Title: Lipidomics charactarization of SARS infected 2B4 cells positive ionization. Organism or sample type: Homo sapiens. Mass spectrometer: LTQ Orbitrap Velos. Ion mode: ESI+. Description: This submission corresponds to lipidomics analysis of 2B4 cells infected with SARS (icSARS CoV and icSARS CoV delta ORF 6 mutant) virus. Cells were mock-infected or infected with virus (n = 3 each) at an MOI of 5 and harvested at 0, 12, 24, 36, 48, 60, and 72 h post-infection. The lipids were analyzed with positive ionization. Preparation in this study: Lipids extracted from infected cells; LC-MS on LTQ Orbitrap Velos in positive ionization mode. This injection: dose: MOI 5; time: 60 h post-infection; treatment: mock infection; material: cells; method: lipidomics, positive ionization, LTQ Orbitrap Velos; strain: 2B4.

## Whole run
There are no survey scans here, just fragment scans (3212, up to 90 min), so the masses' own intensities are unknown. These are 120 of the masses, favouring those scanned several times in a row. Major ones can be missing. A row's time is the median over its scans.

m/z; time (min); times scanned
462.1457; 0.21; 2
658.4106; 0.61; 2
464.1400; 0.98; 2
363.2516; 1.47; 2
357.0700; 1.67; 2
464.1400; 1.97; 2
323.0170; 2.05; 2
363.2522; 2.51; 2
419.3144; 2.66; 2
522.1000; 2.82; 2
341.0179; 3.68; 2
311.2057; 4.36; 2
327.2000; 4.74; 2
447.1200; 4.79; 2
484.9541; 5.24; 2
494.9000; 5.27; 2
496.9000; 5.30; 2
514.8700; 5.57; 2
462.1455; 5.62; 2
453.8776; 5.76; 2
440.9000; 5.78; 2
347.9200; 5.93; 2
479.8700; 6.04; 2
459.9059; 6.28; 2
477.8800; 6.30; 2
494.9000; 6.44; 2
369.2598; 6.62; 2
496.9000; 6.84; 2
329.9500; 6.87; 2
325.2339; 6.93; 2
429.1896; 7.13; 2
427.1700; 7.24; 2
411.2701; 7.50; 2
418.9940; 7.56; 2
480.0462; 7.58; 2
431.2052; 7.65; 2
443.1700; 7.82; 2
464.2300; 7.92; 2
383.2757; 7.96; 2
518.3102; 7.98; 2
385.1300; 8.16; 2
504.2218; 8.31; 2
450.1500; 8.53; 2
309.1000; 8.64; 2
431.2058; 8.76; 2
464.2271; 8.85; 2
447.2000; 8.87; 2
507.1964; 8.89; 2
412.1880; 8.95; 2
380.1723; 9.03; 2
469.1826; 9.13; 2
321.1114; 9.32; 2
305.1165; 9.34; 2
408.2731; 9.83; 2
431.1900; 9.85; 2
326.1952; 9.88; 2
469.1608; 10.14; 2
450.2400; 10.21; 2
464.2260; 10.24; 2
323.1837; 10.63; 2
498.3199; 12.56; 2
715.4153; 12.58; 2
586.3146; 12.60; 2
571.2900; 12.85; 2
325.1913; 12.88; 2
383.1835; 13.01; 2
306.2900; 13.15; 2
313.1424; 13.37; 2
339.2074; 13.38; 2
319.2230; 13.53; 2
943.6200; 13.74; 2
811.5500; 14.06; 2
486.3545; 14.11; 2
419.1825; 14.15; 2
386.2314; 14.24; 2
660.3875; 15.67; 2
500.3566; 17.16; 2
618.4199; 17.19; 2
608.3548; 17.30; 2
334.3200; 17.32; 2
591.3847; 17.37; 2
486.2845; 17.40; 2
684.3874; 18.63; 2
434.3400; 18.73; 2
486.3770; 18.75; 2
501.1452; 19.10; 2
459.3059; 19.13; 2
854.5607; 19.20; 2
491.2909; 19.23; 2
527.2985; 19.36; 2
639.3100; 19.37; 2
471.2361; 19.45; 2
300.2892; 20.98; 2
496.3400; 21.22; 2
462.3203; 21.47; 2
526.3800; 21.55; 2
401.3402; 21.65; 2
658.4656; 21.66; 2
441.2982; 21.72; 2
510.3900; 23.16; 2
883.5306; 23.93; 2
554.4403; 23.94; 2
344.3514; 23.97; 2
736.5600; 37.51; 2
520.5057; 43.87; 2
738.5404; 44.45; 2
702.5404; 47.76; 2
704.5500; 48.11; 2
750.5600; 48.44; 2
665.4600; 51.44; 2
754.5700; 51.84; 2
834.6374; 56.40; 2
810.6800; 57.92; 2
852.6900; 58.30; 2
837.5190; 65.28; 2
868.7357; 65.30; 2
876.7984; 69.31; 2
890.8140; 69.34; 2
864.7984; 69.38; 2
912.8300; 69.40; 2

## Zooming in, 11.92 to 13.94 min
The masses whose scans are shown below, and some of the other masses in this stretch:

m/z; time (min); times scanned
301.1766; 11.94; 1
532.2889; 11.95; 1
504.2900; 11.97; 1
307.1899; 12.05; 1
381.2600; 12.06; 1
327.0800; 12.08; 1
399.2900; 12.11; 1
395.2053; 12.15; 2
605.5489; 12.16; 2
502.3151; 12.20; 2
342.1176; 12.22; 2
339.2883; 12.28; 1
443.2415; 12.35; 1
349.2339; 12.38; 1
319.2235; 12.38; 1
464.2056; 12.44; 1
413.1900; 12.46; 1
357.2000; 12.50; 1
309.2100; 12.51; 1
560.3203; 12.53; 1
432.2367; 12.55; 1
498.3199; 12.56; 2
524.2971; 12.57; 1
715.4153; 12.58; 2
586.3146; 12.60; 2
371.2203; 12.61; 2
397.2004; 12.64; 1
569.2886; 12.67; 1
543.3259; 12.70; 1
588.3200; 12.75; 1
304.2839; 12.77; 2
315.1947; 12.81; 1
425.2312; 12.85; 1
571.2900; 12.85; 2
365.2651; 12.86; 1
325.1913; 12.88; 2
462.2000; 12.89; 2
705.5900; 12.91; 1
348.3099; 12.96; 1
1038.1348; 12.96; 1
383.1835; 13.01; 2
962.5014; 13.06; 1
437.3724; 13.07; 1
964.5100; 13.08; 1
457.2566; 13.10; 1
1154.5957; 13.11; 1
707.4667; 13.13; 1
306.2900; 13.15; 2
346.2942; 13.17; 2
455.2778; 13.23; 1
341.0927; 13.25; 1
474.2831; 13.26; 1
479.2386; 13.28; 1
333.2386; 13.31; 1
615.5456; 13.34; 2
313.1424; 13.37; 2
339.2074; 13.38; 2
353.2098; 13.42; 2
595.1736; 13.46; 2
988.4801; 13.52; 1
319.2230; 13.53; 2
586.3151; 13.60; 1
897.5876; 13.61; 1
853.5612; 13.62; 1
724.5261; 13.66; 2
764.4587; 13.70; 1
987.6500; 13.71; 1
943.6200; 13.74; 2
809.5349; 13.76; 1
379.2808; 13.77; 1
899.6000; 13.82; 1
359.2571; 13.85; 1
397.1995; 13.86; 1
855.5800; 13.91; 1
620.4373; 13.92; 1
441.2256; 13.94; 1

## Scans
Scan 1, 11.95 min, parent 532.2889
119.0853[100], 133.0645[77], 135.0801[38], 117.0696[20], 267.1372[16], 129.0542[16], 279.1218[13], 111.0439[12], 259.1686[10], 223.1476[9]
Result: Ranked ion formulas (unconfirmed): C29H42NO8+ 0.15.

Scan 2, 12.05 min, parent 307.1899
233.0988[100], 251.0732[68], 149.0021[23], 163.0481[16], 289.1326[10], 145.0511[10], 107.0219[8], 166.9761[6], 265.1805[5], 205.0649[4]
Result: Tentative composition C18H27O4+. A better scan would help confirm this. Much of the strong signal is not assigned to this ion.

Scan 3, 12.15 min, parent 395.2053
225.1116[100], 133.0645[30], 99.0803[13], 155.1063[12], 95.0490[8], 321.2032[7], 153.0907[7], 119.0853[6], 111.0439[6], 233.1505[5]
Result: Ranked ion formulas (unconfirmed): C21H31O7+ 0.32.

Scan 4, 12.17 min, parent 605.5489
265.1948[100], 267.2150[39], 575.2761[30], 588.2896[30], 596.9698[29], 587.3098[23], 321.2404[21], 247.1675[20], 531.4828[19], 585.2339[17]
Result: Ion formula C39H73O4+; adduct and structure open. A better scan would help confirm this.

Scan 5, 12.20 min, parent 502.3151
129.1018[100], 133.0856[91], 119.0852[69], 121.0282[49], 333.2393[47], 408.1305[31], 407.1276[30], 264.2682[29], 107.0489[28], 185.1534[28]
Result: Tentative composition C29H44NO6+. A better scan would help confirm this. Confidence 0.76.
Fragment ions:
107.0489 = C7H7O+
119.0852 = C9H11+
121.0282 = C7H5O2+
185.1534 = C11H21O2+
264.2682 = C18H34N+
333.2393 = C21H33O3+ (C8H11NO3 lost)

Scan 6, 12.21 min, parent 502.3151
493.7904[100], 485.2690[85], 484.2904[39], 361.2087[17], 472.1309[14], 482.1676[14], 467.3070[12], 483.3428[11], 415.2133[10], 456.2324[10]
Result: Tentative composition C29H44NO6+. A better scan would help confirm this. Much of the strong signal is not assigned to this ion.

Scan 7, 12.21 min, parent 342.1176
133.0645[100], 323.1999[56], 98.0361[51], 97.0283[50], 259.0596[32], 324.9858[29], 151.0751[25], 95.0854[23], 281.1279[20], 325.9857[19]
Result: No annotation.

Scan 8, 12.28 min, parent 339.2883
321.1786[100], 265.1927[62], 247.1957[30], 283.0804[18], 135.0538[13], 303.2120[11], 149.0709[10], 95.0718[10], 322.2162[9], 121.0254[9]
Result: Ion formula C21H39O3+; adduct and structure open. A better scan would help confirm this. Much of the strong signal is not assigned to this ion.

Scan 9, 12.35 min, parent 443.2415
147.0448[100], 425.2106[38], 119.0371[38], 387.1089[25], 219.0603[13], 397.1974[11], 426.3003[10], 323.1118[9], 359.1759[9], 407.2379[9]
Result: Tentative composition C26H35O6+. A better scan would help confirm this. Much of the strong signal is not assigned to this ion.

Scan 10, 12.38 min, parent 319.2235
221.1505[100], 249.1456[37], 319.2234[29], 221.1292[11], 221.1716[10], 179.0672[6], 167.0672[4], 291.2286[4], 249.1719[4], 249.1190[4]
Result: C18H32NaO3+; most likely C18H32O3 as [M+Na]+. No structure assigned. A better scan would help confirm this. Confidence 0.76.
Fragment ions:
167.0672 = C7H12NaO3+ (C11H20 lost)
179.0672 = C8H12NaO3+ (C10H20 lost)
221.1505 = C12H22NaO2+ (C6H10O lost)
249.1456 = C13H22NaO3+ (C5H10 lost)
291.2286 = C17H32NaO2+ (CO lost)
319.2234 = C18H32NaO3+ (precursor)

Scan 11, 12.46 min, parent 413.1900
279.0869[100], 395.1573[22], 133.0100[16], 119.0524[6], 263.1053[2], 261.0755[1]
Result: Tentative composition C22H30NaO6+. A better scan would help confirm this. Confidence 0.68.
Fragment ions:
133.0100 = C2H6NaO5+
279.0869 = C14H15O6+ (C8H15Na lost)

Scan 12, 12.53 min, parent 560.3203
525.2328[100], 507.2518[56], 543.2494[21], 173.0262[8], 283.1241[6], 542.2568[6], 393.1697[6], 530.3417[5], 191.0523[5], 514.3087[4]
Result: Tentative composition C31H46NO8+. A better scan would help confirm this. Much of the strong signal is not assigned to this ion.

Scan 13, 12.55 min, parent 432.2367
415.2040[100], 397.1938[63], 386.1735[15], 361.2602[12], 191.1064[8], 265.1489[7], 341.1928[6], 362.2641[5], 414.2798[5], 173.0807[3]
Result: Tentative composition C24H34NO6+. A better scan would help confirm this.

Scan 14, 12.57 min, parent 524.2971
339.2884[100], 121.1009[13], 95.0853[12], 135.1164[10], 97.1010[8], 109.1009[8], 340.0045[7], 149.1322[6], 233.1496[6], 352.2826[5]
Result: Ion formula C24H47NO9P+; adduct and structure open. Confidence 1.00. Class: Glycerophospholipids.
Fragment ions:
95.0853 = C7H11+
97.1010 = C7H13+
109.1009 = C8H13+
121.1009 = C9H13+
135.1164 = C10H15+
149.1322 = C11H17+
339.2884 = C21H39O3+ (C3H8NO6P lost)
352.2826 = C21H38NO3+ (C3H9O6P lost)

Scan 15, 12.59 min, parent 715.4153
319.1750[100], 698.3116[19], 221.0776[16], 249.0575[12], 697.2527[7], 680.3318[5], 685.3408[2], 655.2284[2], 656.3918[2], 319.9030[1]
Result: Ranked ion formulas (unconfirmed): C42H60NaO8+ 0.08.

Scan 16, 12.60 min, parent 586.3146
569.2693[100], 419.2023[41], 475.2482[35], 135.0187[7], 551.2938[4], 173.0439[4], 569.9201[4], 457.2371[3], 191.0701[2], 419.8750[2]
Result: Ion formula C36H44NO6+; adduct and structure open. A better scan would help confirm this. Much of the strong signal is not assigned to this ion.

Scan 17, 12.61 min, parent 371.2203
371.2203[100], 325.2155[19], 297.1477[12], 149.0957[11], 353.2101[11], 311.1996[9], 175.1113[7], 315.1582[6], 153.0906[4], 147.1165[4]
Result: C23H31O4+; most likely C23H30O4 as [M+H]+. No structure assigned. Confidence 0.71.
Fragment ions:
147.1165 = C11H15+
149.0957 = C10H13O+
153.0906 = C9H13O2+
175.1113 = C12H15O+ (C11H16O3 lost)
297.1477 = C19H21O3+ (C4H10O lost)
311.1996 = C21H27O2+ (C2H4O2 lost)
315.1582 = C19H23O4+ (C4H8 lost)
325.2155 = C22H29O2+ (CH2O2 lost)
353.2101 = C23H29O3+ (H2O lost)
371.2203 = C23H31O4+ (precursor)

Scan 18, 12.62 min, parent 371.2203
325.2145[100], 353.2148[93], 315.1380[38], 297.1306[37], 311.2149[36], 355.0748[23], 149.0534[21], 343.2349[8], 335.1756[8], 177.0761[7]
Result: Ion formula C23H31O4+; adduct and structure open. A better scan would help confirm this.

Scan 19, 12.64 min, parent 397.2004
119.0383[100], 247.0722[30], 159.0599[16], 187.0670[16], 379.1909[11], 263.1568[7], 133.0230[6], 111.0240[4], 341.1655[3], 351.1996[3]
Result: Tentative composition C24H29O5+. A better scan would help confirm this. Much of the strong signal is not assigned to this ion.

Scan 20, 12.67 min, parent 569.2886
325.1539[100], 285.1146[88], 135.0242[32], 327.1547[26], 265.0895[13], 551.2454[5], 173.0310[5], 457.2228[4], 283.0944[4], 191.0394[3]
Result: C36H41O6+; most likely C36H40O6 as [M+H]+. No structure assigned. Confidence 0.74. Class: Benzene and substituted derivatives. A better scan would help confirm this.
Fragment ions:
283.0944 = C17H15O4+
285.1146 = C17H17O4+
327.1547 = C20H23O4+
Candidates for C36H40O6 [M+H]+, with the chance of each:
CC1(C)c2ccc(cc2)OCC(O)COc2ccc(cc2)C(C)(C)c2ccc(cc2)OCC(O)COc2ccc1cc2: 0.22
CC(C)(c1ccc(O)cc1)c1ccc(OCC(O)COc2ccc(C(C)(C)c3ccc(OCC4CO4)cc3)cc2)cc1: 0.18
none of these: 0.60

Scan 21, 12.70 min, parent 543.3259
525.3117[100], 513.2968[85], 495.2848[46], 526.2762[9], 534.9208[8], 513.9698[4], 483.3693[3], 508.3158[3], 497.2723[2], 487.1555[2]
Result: Ranked ion formulas (unconfirmed): C27H47N2O9+ 0.25.

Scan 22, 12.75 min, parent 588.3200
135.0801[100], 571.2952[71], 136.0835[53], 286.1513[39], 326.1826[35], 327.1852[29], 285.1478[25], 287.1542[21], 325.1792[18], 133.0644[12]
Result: Mass differences fit NH3 to 571.2952. Ranked ion formulas (unconfirmed): C31H46N3O8+ 0.12.

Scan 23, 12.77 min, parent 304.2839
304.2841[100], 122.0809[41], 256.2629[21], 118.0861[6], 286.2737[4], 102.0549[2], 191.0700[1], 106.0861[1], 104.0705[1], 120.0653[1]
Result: [M+H]+ of C17H37NO3; a weak lead is N,N-bis(2-hydroxyethyl)tridecan-1-amine oxide, CCCCCCCCCCCCC[N+]([O-])(CCO)CCO or something close to it. Confidence 0.52. Class: Organonitrogen compounds.
Fragment ions:
102.0549 = C4H8NO2+
118.0861 = C5H12NO2+ (C12H26O lost)
122.0809 = C4H12NO3+ (C13H26 lost)
256.2629 = C16H34NO+ (CH4O2 lost)
286.2737 = C17H36NO2+ (H2O lost)
304.2841 = C17H38NO3+ (precursor)
Candidates for C17H37NO3 [M+H]+, with the chance of each:
N,N-bis(2-hydroxyethyl)tridecan-1-amine oxide, CCCCCCCCCCCCC[N+]([O-])(CCO)CCO: 0.38
none of these: 0.62

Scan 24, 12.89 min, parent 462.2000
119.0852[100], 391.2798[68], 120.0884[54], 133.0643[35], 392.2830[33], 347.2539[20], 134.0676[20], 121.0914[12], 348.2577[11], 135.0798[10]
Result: Tentative composition C26H28N3O5+. A better scan would help confirm this. Confidence 0.78.
Fragment ions:
119.0852 = C9H11+
133.0643 = C9H9O+
135.0798 = C9H11O+

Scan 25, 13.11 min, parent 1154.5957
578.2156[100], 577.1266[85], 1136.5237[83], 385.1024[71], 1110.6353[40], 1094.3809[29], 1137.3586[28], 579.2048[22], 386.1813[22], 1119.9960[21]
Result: Tentative composition C72H84NO12+. Another ion of the same compound would help confirm this.

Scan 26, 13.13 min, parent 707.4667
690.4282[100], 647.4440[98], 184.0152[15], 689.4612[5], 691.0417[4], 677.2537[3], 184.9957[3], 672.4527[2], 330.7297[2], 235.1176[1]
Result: Mass differences fit C2H4O2 to 647.4440. Ranked ion formulas (unconfirmed): C40H67O10+ 0.12.

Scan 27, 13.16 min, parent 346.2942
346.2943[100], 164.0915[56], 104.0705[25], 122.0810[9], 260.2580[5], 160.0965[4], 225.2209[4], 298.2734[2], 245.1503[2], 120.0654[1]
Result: C19H40NO4+; most likely C19H39NO4 as [M+H]+. No structure assigned. Confidence 0.73.
Fragment ions:
104.0705 = C4H10NO2+
122.0810 = C4H12NO3+
160.0965 = C7H14NO3+ (C12H26O lost)
164.0915 = C6H14NO4+ (C13H26 lost)
225.2209 = C15H29O+ (C4H11NO3 lost)
260.2580 = C15H34NO2+ (C4H6O2 lost)
346.2943 = C19H40NO4+ (precursor)
Candidates for C19H39NO4 [M+H]+, with the chance of each:
CCCCCCCCCCCCC[N+](CCO)(CCO)CC(=O)[O-] (in silico): 0.15
none of these: 0.85

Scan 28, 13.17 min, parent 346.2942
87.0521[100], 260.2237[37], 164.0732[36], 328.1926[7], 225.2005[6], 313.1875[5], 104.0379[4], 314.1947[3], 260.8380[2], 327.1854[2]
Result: Ion formula C19H40NO4+; adduct and structure open. A better scan would help confirm this.

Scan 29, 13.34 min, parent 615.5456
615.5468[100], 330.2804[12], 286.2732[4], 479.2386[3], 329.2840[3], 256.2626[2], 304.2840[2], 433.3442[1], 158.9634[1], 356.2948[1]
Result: Ranked ion formulas (unconfirmed): C39H71N2O3+ 0.11.

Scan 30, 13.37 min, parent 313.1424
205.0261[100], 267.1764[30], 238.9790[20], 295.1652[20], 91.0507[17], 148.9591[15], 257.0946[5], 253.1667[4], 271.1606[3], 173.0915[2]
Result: Ion formula C19H21O4+; adduct and structure open. A better scan would help confirm this. Much of the strong signal is not assigned to this ion.

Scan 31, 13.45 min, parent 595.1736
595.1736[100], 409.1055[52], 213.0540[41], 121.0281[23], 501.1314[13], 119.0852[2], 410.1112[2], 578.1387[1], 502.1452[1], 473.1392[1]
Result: Tentative composition C38H27O7+. Confidence 0.58.
Fragment ions:
119.0852 = C9H11+
121.0281 = C7H5O2+
213.0540 = C13H9O3+
409.1055 = C26H17O5+ (C12H10O2 lost)
501.1314 = C32H21O6+ (C6H6O lost)
595.1736 = C38H27O7+ (precursor)

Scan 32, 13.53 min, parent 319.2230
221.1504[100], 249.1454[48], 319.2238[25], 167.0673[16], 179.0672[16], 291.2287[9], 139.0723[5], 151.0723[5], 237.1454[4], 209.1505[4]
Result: Ranked ion formulas (unconfirmed): C15H31N2O5+ 0.15.

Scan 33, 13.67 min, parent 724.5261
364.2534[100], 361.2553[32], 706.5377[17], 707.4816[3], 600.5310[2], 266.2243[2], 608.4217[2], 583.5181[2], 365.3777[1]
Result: Ion formula C41H75NO7P+; adduct and structure open. Confidence 0.98. Class: Glycerophospholipids. A better scan would help confirm this.

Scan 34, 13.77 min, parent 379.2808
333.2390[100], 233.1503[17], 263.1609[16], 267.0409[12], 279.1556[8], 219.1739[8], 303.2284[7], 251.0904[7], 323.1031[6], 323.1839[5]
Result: Mass differences fit C2H6O to 333.2390.

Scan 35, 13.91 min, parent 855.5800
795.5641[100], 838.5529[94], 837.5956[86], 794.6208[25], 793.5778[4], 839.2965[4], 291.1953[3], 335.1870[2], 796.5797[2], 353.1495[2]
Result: Mass differences fit NH3 to 838.5529, C2H4O2 to 795.5641.

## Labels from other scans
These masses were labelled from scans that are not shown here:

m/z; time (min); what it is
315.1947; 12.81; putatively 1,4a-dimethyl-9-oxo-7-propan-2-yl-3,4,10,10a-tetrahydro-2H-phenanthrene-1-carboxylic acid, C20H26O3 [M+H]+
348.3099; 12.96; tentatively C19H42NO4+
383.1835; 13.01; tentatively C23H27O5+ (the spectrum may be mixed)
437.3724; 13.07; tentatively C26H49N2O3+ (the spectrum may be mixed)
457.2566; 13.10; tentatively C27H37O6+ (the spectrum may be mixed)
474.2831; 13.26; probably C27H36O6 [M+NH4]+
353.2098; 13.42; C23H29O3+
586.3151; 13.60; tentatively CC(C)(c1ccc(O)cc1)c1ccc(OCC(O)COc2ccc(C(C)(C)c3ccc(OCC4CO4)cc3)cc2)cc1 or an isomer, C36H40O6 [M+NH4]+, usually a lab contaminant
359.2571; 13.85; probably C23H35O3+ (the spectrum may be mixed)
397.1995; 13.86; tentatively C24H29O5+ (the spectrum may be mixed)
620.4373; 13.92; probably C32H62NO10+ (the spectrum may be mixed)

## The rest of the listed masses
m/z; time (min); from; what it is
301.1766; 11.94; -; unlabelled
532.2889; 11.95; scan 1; unlabelled
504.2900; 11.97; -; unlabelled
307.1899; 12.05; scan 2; tentatively C18H27O4+ (the spectrum may be mixed)
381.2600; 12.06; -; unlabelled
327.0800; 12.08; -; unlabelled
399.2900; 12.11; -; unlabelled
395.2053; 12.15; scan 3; unlabelled
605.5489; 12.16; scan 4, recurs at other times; probably C39H73O4+ (perhaps background, or a peak's tail)
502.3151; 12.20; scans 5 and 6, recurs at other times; tentatively C29H44NO6+ (perhaps background, or a peak's tail)
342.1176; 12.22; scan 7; unlabelled
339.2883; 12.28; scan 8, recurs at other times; probably C21H39O3+ (the spectrum may be mixed) (perhaps background, or a peak's tail)
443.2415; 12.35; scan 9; tentatively C26H35O6+ (the spectrum may be mixed)
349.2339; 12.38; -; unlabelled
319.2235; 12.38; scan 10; probably C18H32O3 [M+Na]+
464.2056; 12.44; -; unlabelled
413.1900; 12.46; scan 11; tentatively C22H30NaO6+
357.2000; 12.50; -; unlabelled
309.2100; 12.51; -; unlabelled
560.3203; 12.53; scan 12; tentatively C31H46NO8+ (the spectrum may be mixed)
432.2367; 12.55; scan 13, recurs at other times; tentatively C24H34NO6+ (perhaps background, or a peak's tail)
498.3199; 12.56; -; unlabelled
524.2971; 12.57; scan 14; C24H47NO9P+
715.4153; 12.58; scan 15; unlabelled
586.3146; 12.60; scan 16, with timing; probably [M+NH4]+ of the molecule that gives 569.2886 (C36H40O6)
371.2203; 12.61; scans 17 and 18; probably C23H30O4 [M+H]+
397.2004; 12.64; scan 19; tentatively C24H29O5+ (the spectrum may be mixed)
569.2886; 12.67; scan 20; probably C36H40O6 [M+H]+
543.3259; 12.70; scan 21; unlabelled
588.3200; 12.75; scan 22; unlabelled
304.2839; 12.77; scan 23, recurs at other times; tentatively N,N-bis(2-hydroxyethyl)tridecan-1-amine oxide or an isomer, C17H37NO3 [M+H]+, usually a lab contaminant (perhaps background, or a peak's tail)
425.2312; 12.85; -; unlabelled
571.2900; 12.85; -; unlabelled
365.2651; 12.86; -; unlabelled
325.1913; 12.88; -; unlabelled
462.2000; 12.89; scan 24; tentatively C26H28N3O5+
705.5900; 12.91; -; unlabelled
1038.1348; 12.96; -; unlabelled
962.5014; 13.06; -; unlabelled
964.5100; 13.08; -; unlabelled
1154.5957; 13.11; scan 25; tentatively C72H84NO12+
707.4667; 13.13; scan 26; unlabelled
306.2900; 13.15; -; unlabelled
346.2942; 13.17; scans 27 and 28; probably C19H39NO4 [M+H]+
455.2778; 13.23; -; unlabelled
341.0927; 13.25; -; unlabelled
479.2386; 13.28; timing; probably [M+Na]+ of the molecule that gives 474.2831 (C27H36O6)
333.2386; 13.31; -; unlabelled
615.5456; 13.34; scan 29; unlabelled
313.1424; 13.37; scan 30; probably C19H21O4+ (the spectrum may be mixed)
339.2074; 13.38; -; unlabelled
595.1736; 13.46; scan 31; tentatively C38H27O7+
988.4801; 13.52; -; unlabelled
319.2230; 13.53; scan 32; unlabelled
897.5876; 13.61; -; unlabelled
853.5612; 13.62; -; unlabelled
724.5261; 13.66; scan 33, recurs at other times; probably C41H75NO7P+ (perhaps background, or a peak's tail)
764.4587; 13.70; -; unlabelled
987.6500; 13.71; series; probably a PEG-type polymer or detergent, in a series 44.026 Da apart in neutral mass
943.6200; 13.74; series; probably a PEG-type polymer or detergent, in a series 44.026 Da apart in neutral mass
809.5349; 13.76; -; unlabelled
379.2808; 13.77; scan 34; unlabelled
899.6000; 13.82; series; probably a PEG-type polymer or detergent, in a series 44.026 Da apart in neutral mass
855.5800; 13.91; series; probably a PEG-type polymer or detergent, in a series 44.026 Da apart in neutral mass
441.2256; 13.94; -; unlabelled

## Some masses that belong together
- At 12.67 min, 2 masses probably come from one molecule, C36H40O6: 569.2886 [M+H]+ and 586.3146 [M+NH4]+.
- At 13.26 min, 2 masses probably come from one molecule, C27H36O6: 474.2831 [M+NH4]+ and 479.2386 [M+Na]+.